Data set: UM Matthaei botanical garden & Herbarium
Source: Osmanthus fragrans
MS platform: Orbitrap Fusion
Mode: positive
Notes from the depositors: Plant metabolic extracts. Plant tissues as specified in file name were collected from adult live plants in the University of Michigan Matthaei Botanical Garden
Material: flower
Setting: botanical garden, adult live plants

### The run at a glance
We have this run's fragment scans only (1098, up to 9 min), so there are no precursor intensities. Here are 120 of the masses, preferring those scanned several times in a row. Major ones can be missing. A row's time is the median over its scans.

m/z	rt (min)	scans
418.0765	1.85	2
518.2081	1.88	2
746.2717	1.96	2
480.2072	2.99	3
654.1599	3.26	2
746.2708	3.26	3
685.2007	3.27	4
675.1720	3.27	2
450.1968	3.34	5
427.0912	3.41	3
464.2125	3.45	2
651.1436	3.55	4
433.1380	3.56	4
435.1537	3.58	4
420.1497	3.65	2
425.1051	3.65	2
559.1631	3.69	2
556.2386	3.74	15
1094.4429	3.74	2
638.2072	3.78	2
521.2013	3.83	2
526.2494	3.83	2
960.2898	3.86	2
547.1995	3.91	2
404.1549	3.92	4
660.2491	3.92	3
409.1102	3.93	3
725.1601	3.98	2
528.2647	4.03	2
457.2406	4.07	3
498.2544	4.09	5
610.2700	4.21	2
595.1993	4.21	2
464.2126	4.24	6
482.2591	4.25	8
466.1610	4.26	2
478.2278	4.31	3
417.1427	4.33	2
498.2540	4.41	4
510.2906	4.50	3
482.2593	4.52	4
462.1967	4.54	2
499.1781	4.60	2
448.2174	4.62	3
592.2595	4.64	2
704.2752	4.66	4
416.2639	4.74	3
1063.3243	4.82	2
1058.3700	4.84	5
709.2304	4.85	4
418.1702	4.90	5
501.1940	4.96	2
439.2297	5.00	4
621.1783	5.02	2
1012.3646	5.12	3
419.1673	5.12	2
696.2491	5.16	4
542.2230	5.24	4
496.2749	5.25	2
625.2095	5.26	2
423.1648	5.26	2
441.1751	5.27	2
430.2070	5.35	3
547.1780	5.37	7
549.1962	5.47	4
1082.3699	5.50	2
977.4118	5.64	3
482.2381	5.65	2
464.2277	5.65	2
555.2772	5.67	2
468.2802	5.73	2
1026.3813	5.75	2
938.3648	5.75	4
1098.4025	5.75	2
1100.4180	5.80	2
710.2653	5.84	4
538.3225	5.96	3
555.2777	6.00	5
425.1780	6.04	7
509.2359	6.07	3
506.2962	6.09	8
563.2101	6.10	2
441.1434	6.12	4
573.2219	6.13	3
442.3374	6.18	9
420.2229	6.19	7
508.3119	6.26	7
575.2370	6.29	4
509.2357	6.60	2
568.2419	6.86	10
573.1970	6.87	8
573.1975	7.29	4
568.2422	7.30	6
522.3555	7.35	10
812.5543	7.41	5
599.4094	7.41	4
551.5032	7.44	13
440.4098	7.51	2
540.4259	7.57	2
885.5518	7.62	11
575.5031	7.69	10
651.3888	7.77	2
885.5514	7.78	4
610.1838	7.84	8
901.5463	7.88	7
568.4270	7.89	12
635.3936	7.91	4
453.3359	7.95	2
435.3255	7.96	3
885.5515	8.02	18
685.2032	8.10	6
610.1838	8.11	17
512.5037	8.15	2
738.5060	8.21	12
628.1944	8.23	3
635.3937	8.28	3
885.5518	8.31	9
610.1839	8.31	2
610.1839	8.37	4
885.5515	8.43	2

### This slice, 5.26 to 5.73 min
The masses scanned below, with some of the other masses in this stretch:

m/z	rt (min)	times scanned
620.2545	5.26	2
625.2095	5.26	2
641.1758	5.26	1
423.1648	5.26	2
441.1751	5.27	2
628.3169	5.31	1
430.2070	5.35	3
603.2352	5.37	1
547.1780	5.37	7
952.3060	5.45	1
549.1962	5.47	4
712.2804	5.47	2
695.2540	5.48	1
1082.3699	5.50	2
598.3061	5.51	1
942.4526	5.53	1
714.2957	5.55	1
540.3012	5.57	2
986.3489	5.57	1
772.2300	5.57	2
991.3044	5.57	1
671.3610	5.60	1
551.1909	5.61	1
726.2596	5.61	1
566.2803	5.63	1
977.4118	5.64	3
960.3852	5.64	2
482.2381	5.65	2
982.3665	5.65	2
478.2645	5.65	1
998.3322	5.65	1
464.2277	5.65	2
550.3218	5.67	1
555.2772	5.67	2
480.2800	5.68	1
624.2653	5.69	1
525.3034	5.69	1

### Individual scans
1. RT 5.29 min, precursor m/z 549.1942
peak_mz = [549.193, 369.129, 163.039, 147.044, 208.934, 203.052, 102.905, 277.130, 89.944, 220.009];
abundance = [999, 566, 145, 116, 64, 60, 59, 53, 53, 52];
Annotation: Composition C25H34NaO12+; not identified further.

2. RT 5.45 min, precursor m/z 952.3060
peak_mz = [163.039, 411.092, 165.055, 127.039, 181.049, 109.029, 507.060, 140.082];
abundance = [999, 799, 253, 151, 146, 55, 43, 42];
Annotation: By mass alone: 127.039 C6H7O3+, 109.029 C6H5O2+.

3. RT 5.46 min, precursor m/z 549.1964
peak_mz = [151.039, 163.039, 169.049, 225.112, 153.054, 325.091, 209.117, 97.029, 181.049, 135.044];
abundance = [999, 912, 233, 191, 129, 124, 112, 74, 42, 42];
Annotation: Composition C27H33O12+; not identified further. Confidence 1.00.
Fragment ions:
97.029 = C5H5O2+
135.044 = C8H7O2+
151.039 = C8H7O3+
153.054 = C8H9O3+
163.039 = C9H7O3+
169.049 = C8H9O4+
181.049 = C9H9O4+
209.117 = C12H17O3+
225.112 = C12H17O4+
325.091 = C15H17O8+

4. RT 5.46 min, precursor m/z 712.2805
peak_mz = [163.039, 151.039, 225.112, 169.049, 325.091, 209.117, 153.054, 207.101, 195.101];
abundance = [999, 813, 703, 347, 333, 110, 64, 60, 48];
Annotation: C33H46NO16+; most likely C33H42O16 as [M+NH4]+. No structure assigned. Confidence 0.95.
Fragment ions:
151.039 = C8H7O3+
153.054 = C8H9O3+
163.039 = C9H7O3+
169.049 = C8H9O4+
195.101 = C11H15O3+
207.101 = C12H15O3+
209.117 = C12H17O3+
225.112 = C12H17O4+
325.091 = C15H17O8+

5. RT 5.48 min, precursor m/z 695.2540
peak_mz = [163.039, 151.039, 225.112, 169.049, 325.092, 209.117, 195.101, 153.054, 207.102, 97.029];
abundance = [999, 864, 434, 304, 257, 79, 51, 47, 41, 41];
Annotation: Elutes with scan 4, and together they fit one molecule, C33H42O16, as [M+NH4]+ there and [M+H]+ here. The ion is then C33H43O16+.
Fragment ions:
97.029 = C5H5O2+
151.039 = C8H7O3+
153.054 = C8H9O3+
163.039 = C9H7O3+
169.049 = C8H9O4+
195.101 = C11H15O3+
207.102 = C12H15O3+
209.117 = C12H17O3+
225.112 = C12H17O4+
325.092 = C15H17O8+

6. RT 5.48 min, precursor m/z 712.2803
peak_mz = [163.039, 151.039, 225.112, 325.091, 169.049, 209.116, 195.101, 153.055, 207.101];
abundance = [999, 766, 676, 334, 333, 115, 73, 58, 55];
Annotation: C33H46NO16+; most likely C33H42O16 as [M+NH4]+. No structure assigned. Confidence 0.95.
Fragment ions:
151.039 = C8H7O3+
153.055 = C8H9O3+
163.039 = C9H7O3+
169.049 = C8H9O4+
195.101 = C11H15O3+
207.101 = C12H15O3+
209.116 = C12H17O3+
225.112 = C12H17O4+
325.091 = C15H17O8+

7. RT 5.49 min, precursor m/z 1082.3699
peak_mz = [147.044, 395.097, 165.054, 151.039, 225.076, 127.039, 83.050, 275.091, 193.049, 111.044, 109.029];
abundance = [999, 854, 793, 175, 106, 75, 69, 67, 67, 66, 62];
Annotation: By mass alone: 127.039 C6H7O3+, 111.044 C6H7O2+, 109.029 C6H5O2+, 83.050 C5H7O+.

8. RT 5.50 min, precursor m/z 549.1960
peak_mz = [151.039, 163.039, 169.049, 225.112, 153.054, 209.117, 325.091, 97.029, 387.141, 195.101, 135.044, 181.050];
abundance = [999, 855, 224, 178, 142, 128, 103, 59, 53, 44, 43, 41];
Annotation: Composition C27H33O12+; not identified further. Confidence 1.00.
Fragment ions:
97.029 = C5H5O2+
135.044 = C8H7O2+
151.039 = C8H7O3+
153.054 = C8H9O3+
163.039 = C9H7O3+
169.049 = C8H9O4+
181.050 = C9H9O4+
195.101 = C11H15O3+
209.117 = C12H17O3+
225.112 = C12H17O4+
325.091 = C15H17O8+

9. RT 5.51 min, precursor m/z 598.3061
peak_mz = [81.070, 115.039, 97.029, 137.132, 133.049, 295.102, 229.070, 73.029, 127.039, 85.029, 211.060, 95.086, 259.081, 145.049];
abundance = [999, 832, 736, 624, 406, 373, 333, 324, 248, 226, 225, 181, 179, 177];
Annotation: C26H48NO14+; most likely C26H44O14 as [M+NH4]+. No structure assigned. Confidence 0.99.
Fragment ions:
73.029 = C3H5O2+
81.070 = C6H9+
85.029 = C4H5O2+
95.086 = C7H11+
97.029 = C5H5O2+
115.039 = C5H7O3+
127.039 = C6H7O3+
133.049 = C5H9O4+
137.132 = C10H17+
145.049 = C6H9O4+
211.060 = C10H11O5+
229.070 = C10H13O6+
259.081 = C11H15O7+
295.102 = C11H19O9+

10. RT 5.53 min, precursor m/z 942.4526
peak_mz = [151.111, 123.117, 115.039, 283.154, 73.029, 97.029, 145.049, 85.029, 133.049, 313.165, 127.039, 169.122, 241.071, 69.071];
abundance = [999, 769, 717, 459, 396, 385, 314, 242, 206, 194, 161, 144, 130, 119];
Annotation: By mass alone: 169.122 C10H17O2+, 151.111 C10H15O+, 133.049 C5H9O4+, 127.039 C6H7O3+, 123.117 C9H15+, 115.039 C5H7O3+, 97.029 C5H5O2+, 85.029 C4H5O2+.

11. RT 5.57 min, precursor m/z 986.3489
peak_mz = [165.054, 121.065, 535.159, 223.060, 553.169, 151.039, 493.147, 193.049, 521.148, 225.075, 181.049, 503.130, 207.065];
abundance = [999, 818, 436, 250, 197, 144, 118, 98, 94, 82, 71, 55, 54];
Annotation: C44H60NO24+; most likely C44H56O24 as [M+NH4]+. No structure assigned. Confidence 0.91.
Fragment ions:
121.065 = C8H9O+
151.039 = C8H7O3+
165.054 = C9H9O3+
181.049 = C9H9O4+
193.049 = C10H9O4+
207.065 = C11H11O4+
223.060 = C11H11O5+
225.075 = C11H13O5+
493.147 = C27H25O9+
553.169 = C29H29O11+

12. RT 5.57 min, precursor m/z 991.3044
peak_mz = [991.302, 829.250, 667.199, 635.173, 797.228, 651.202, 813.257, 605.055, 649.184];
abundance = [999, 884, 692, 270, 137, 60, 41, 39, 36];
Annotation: Appears at about the same time as scan 11, and together they fit one molecule, C44H56O24, as [M+NH4]+ there and [M+Na]+ here. That would make the ion C44H56NaO24+.
Fragment ions:
635.173 = C31H32NaO13+
651.202 = C32H36NaO13+
667.199 = C32H36NaO14+
797.228 = C37H42NaO18+
829.250 = C38H46NaO19+
991.302 = C44H56NaO24+ precursor

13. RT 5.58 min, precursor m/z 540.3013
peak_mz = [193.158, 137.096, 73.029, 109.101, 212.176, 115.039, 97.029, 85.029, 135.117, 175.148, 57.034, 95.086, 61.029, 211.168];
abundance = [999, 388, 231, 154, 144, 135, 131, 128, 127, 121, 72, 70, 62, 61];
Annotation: C24H46NO12+; most likely C24H42O12 as [M+NH4]+. No structure assigned. Confidence 0.99.
Fragment ions:
57.034 = C3H5O+
61.029 = C2H5O2+
73.029 = C3H5O2+
85.029 = C4H5O2+
95.086 = C7H11+
97.029 = C5H5O2+
109.101 = C8H13+
115.039 = C5H7O3+
135.117 = C10H15+
137.096 = C9H13O+
175.148 = C13H19+
193.158 = C13H21O+
211.168 = C13H23O2+

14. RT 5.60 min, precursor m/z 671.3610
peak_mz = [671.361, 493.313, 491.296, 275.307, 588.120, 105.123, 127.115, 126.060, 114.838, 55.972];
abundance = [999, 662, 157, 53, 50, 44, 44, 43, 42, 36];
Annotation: Neutral losses: C6H12O6 to 491.296. Tentative formulas, best first: C38H55O8S+ 0.25.

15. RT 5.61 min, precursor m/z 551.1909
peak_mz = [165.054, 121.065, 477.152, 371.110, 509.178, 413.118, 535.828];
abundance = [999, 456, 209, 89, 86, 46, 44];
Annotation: Ion formula probably C30H31O10+. Confidence 0.50.
Fragment ions:
121.065 = C8H9O+
165.054 = C9H9O3+

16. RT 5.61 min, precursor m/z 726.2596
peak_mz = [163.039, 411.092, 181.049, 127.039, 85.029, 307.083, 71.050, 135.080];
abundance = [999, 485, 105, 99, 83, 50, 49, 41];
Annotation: Ion formula probably C33H44NO17+. Confidence 0.65.
Fragment ions:
71.050 = C4H7O+
85.029 = C4H5O2+
127.039 = C6H7O3+
135.080 = C9H11O+
163.039 = C9H7O3+
181.049 = C9H9O4+
411.092 = C18H19O11+

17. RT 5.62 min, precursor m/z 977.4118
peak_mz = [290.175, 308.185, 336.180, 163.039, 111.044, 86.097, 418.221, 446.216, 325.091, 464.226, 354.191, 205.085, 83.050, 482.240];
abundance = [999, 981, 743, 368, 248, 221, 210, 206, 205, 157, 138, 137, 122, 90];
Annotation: By mass alone: 111.044 C6H7O2+, 86.097 C5H12N+. Commonly read as 86.097 (leucine or isoleucine immonium), though other structures fit.

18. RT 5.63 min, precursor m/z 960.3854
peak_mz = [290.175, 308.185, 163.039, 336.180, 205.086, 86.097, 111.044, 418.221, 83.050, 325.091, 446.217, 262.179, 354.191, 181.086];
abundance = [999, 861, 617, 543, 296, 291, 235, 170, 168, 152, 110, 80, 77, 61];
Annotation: By mass alone: 111.044 C6H7O2+, 86.097 C5H12N+. Commonly read as 86.097 (leucine or isoleucine immonium), though other structures fit.

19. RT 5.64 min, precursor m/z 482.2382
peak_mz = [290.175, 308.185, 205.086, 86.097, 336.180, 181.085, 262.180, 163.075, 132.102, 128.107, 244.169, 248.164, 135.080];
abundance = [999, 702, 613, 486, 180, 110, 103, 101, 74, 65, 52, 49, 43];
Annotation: Composition C24H36NO9+; not identified further. Confidence 0.99. Class: Carboxylic acids and derivatives.
Fragment ions:
86.097 = C5H12N+
128.107 = C7H14NO+
132.102 = C6H14NO2+
135.080 = C9H11O+
163.075 = C10H11O2+
181.085 = C10H13O3+
205.086 = C12H13O3+
244.169 = C16H22NO+
248.164 = C15H22NO2+
262.180 = C16H24NO2+
290.175 = C17H24NO3+
308.185 = C17H26NO4+
336.180 = C18H26NO5+

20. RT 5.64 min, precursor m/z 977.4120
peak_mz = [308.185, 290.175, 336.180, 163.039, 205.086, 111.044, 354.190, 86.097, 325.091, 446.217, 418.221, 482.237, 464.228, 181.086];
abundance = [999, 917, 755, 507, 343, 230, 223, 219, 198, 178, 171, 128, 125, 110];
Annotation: By mass alone: 111.044 C6H7O2+, 86.097 C5H12N+. Commonly read as 86.097 (leucine or isoleucine immonium), though other structures fit.

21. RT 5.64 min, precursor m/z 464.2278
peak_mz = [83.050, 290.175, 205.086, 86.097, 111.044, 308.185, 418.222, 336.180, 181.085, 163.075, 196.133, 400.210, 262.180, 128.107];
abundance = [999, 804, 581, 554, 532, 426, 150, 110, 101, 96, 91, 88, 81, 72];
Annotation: Composition C24H34NO8+; not identified further. Confidence 0.92. Class: Carboxylic acids and derivatives.
Fragment ions:
83.050 = C5H7O+
86.097 = C5H12N+
111.044 = C6H7O2+
128.107 = C7H14NO+
163.075 = C10H11O2+
181.085 = C10H13O3+
196.133 = C11H18NO2+
205.086 = C12H13O3+
262.180 = C16H24NO2+
290.175 = C17H24NO3+
308.185 = C17H26NO4+
336.180 = C18H26NO5+
418.222 = C23H32NO6+ (CH2O2 lost)

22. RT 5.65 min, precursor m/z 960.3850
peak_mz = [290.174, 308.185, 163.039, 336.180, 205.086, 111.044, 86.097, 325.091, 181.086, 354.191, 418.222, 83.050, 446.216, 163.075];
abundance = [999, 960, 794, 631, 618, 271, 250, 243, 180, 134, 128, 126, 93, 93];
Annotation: By mass alone: 111.044 C6H7O2+, 86.097 C5H12N+, 83.050 C5H7O+. Commonly read as 86.097 (leucine or isoleucine immonium), though other structures fit.

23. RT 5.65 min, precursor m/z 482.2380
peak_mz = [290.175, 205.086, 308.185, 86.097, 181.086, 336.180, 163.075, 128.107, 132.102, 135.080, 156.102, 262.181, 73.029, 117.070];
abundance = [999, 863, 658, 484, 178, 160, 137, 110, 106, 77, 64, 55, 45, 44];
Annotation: Composition C24H36NO9+; not identified further. Confidence 0.99. Class: Carboxylic acids and derivatives.
Fragment ions:
73.029 = C3H5O2+
86.097 = C5H12N+
117.070 = C9H9+
128.107 = C7H14NO+
132.102 = C6H14NO2+
135.080 = C9H11O+
156.102 = C8H14NO2+
163.075 = C10H11O2+
181.086 = C10H13O3+
205.086 = C12H13O3+
262.181 = C16H24NO2+
290.175 = C17H24NO3+
308.185 = C17H26NO4+
336.180 = C18H26NO5+

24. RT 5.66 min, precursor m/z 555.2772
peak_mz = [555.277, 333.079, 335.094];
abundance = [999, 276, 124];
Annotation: C26H44NaO11+; most likely C26H44O11 as [M+Na]+. No structure assigned. Confidence 0.71. Class: Prenol lipids.
Fragment ions:
333.079 = C11H18NaO10+
335.094 = C11H20NaO10+
555.277 = C26H44NaO11+ precursor

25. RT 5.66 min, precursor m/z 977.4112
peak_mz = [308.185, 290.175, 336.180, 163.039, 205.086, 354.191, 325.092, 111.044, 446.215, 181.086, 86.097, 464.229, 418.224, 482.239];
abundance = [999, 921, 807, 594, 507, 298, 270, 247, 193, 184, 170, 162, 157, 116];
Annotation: By mass alone: 111.044 C6H7O2+.

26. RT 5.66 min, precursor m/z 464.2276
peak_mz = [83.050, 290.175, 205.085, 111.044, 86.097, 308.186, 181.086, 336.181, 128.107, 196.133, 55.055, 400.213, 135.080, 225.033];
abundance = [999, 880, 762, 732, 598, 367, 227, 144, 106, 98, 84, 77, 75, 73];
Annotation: Composition C24H34NO8+; not identified further. Confidence 0.92. Class: Carboxylic acids and derivatives.
Fragment ions:
55.055 = C4H7+
83.050 = C5H7O+
86.097 = C5H12N+
111.044 = C6H7O2+
128.107 = C7H14NO+
135.080 = C9H11O+
181.086 = C10H13O3+
196.133 = C11H18NO2+
205.085 = C12H13O3+
290.175 = C17H24NO3+
308.186 = C17H26NO4+
336.181 = C18H26NO5+

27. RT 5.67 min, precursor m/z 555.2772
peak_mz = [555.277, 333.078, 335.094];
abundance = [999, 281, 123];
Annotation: Ion formula probably C26H44NaO11+. Confidence 0.82.
Fragment ions:
333.078 = C11H18NaO10+
335.094 = C11H20NaO10+
555.277 = C26H44NaO11+ precursor

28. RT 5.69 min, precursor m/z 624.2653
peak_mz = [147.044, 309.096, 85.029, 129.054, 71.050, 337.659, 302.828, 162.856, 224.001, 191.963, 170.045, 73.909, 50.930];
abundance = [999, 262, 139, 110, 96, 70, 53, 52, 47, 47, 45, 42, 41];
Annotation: C30H42NO13+; most likely C30H38O13 as [M+NH4]+. No structure assigned. Confidence 0.77.
Fragment ions:
71.050 = C4H7O+
85.029 = C4H5O2+
129.054 = C6H9O3+
147.044 = C9H7O2+
170.045 = C7H8NO4+
309.096 = C15H17O7+

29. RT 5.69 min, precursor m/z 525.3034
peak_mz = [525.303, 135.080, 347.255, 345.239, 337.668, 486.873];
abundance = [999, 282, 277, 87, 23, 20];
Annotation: C26H46NaO9+; most likely C26H46O9 as [M+Na]+. No structure assigned. This scan alone may not settle the call. Confidence 0.92.
Fragment ions:
135.080 = C9H11O+
345.239 = C20H34NaO3+
347.255 = C20H36NaO3+
525.303 = C26H46NaO9+ precursor

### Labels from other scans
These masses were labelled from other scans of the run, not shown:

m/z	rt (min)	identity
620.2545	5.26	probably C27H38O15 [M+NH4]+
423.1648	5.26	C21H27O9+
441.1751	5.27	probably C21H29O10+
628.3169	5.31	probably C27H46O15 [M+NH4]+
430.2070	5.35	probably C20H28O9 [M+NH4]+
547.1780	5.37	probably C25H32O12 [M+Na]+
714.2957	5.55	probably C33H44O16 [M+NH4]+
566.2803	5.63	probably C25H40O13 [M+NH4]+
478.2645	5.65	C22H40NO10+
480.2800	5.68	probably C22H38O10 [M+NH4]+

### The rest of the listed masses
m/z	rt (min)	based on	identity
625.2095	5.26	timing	probably [M+Na]+ of the molecule that gives 620.2545 (C27H38O15)
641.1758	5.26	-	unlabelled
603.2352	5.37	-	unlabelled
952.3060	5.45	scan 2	unlabelled
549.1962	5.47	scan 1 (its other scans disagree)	probably C25H34NaO12+
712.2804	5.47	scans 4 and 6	probably C33H42O16 [M+NH4]+
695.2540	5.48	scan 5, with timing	probably [M+H]+ of the molecule that gives 712.2804 (C33H42O16)
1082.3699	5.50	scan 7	unlabelled
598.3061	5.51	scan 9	probably C26H44O14 [M+NH4]+
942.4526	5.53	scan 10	unlabelled
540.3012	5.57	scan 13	probably C24H42O12 [M+NH4]+
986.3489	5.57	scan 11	probably C44H56O24 [M+NH4]+
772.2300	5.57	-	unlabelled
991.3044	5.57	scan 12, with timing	probably [M+Na]+ of the molecule that gives 986.3489 (C44H56O24)
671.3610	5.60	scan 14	unlabelled
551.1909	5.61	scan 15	tentatively C30H31O10+
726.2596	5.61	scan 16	tentatively C33H44NO17+
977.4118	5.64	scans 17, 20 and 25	unlabelled
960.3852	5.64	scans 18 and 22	unlabelled
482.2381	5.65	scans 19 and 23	C24H36NO9+
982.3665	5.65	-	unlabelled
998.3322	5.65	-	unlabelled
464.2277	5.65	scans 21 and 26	C24H34NO8+
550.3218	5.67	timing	probably [M+NH4]+ of the molecule that gives 555.2772 (C26H44O11)
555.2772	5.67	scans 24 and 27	probably C26H44O11 [M+Na]+
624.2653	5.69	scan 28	probably C30H38O13 [M+NH4]+
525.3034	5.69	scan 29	probably C26H46O9 [M+Na]+

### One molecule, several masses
- At 5.26 min, 2 masses probably come from one molecule, C27H38O15: 620.2545 [M+NH4]+ and 625.2095 [M+Na]+.
- At 5.47 min, 2 masses probably come from one molecule, C33H42O16: 712.2804 [M+NH4]+ and 695.2540 [M+H]+.
- At 5.57 min, 2 masses probably come from one molecule, C44H56O24: 986.3489 [M+NH4]+ and 991.3044 [M+Na]+.
- At 5.67 min, 2 masses probably come from one molecule, C26H44O11: 555.2772 [M+Na]+ and 550.3218 [M+NH4]+.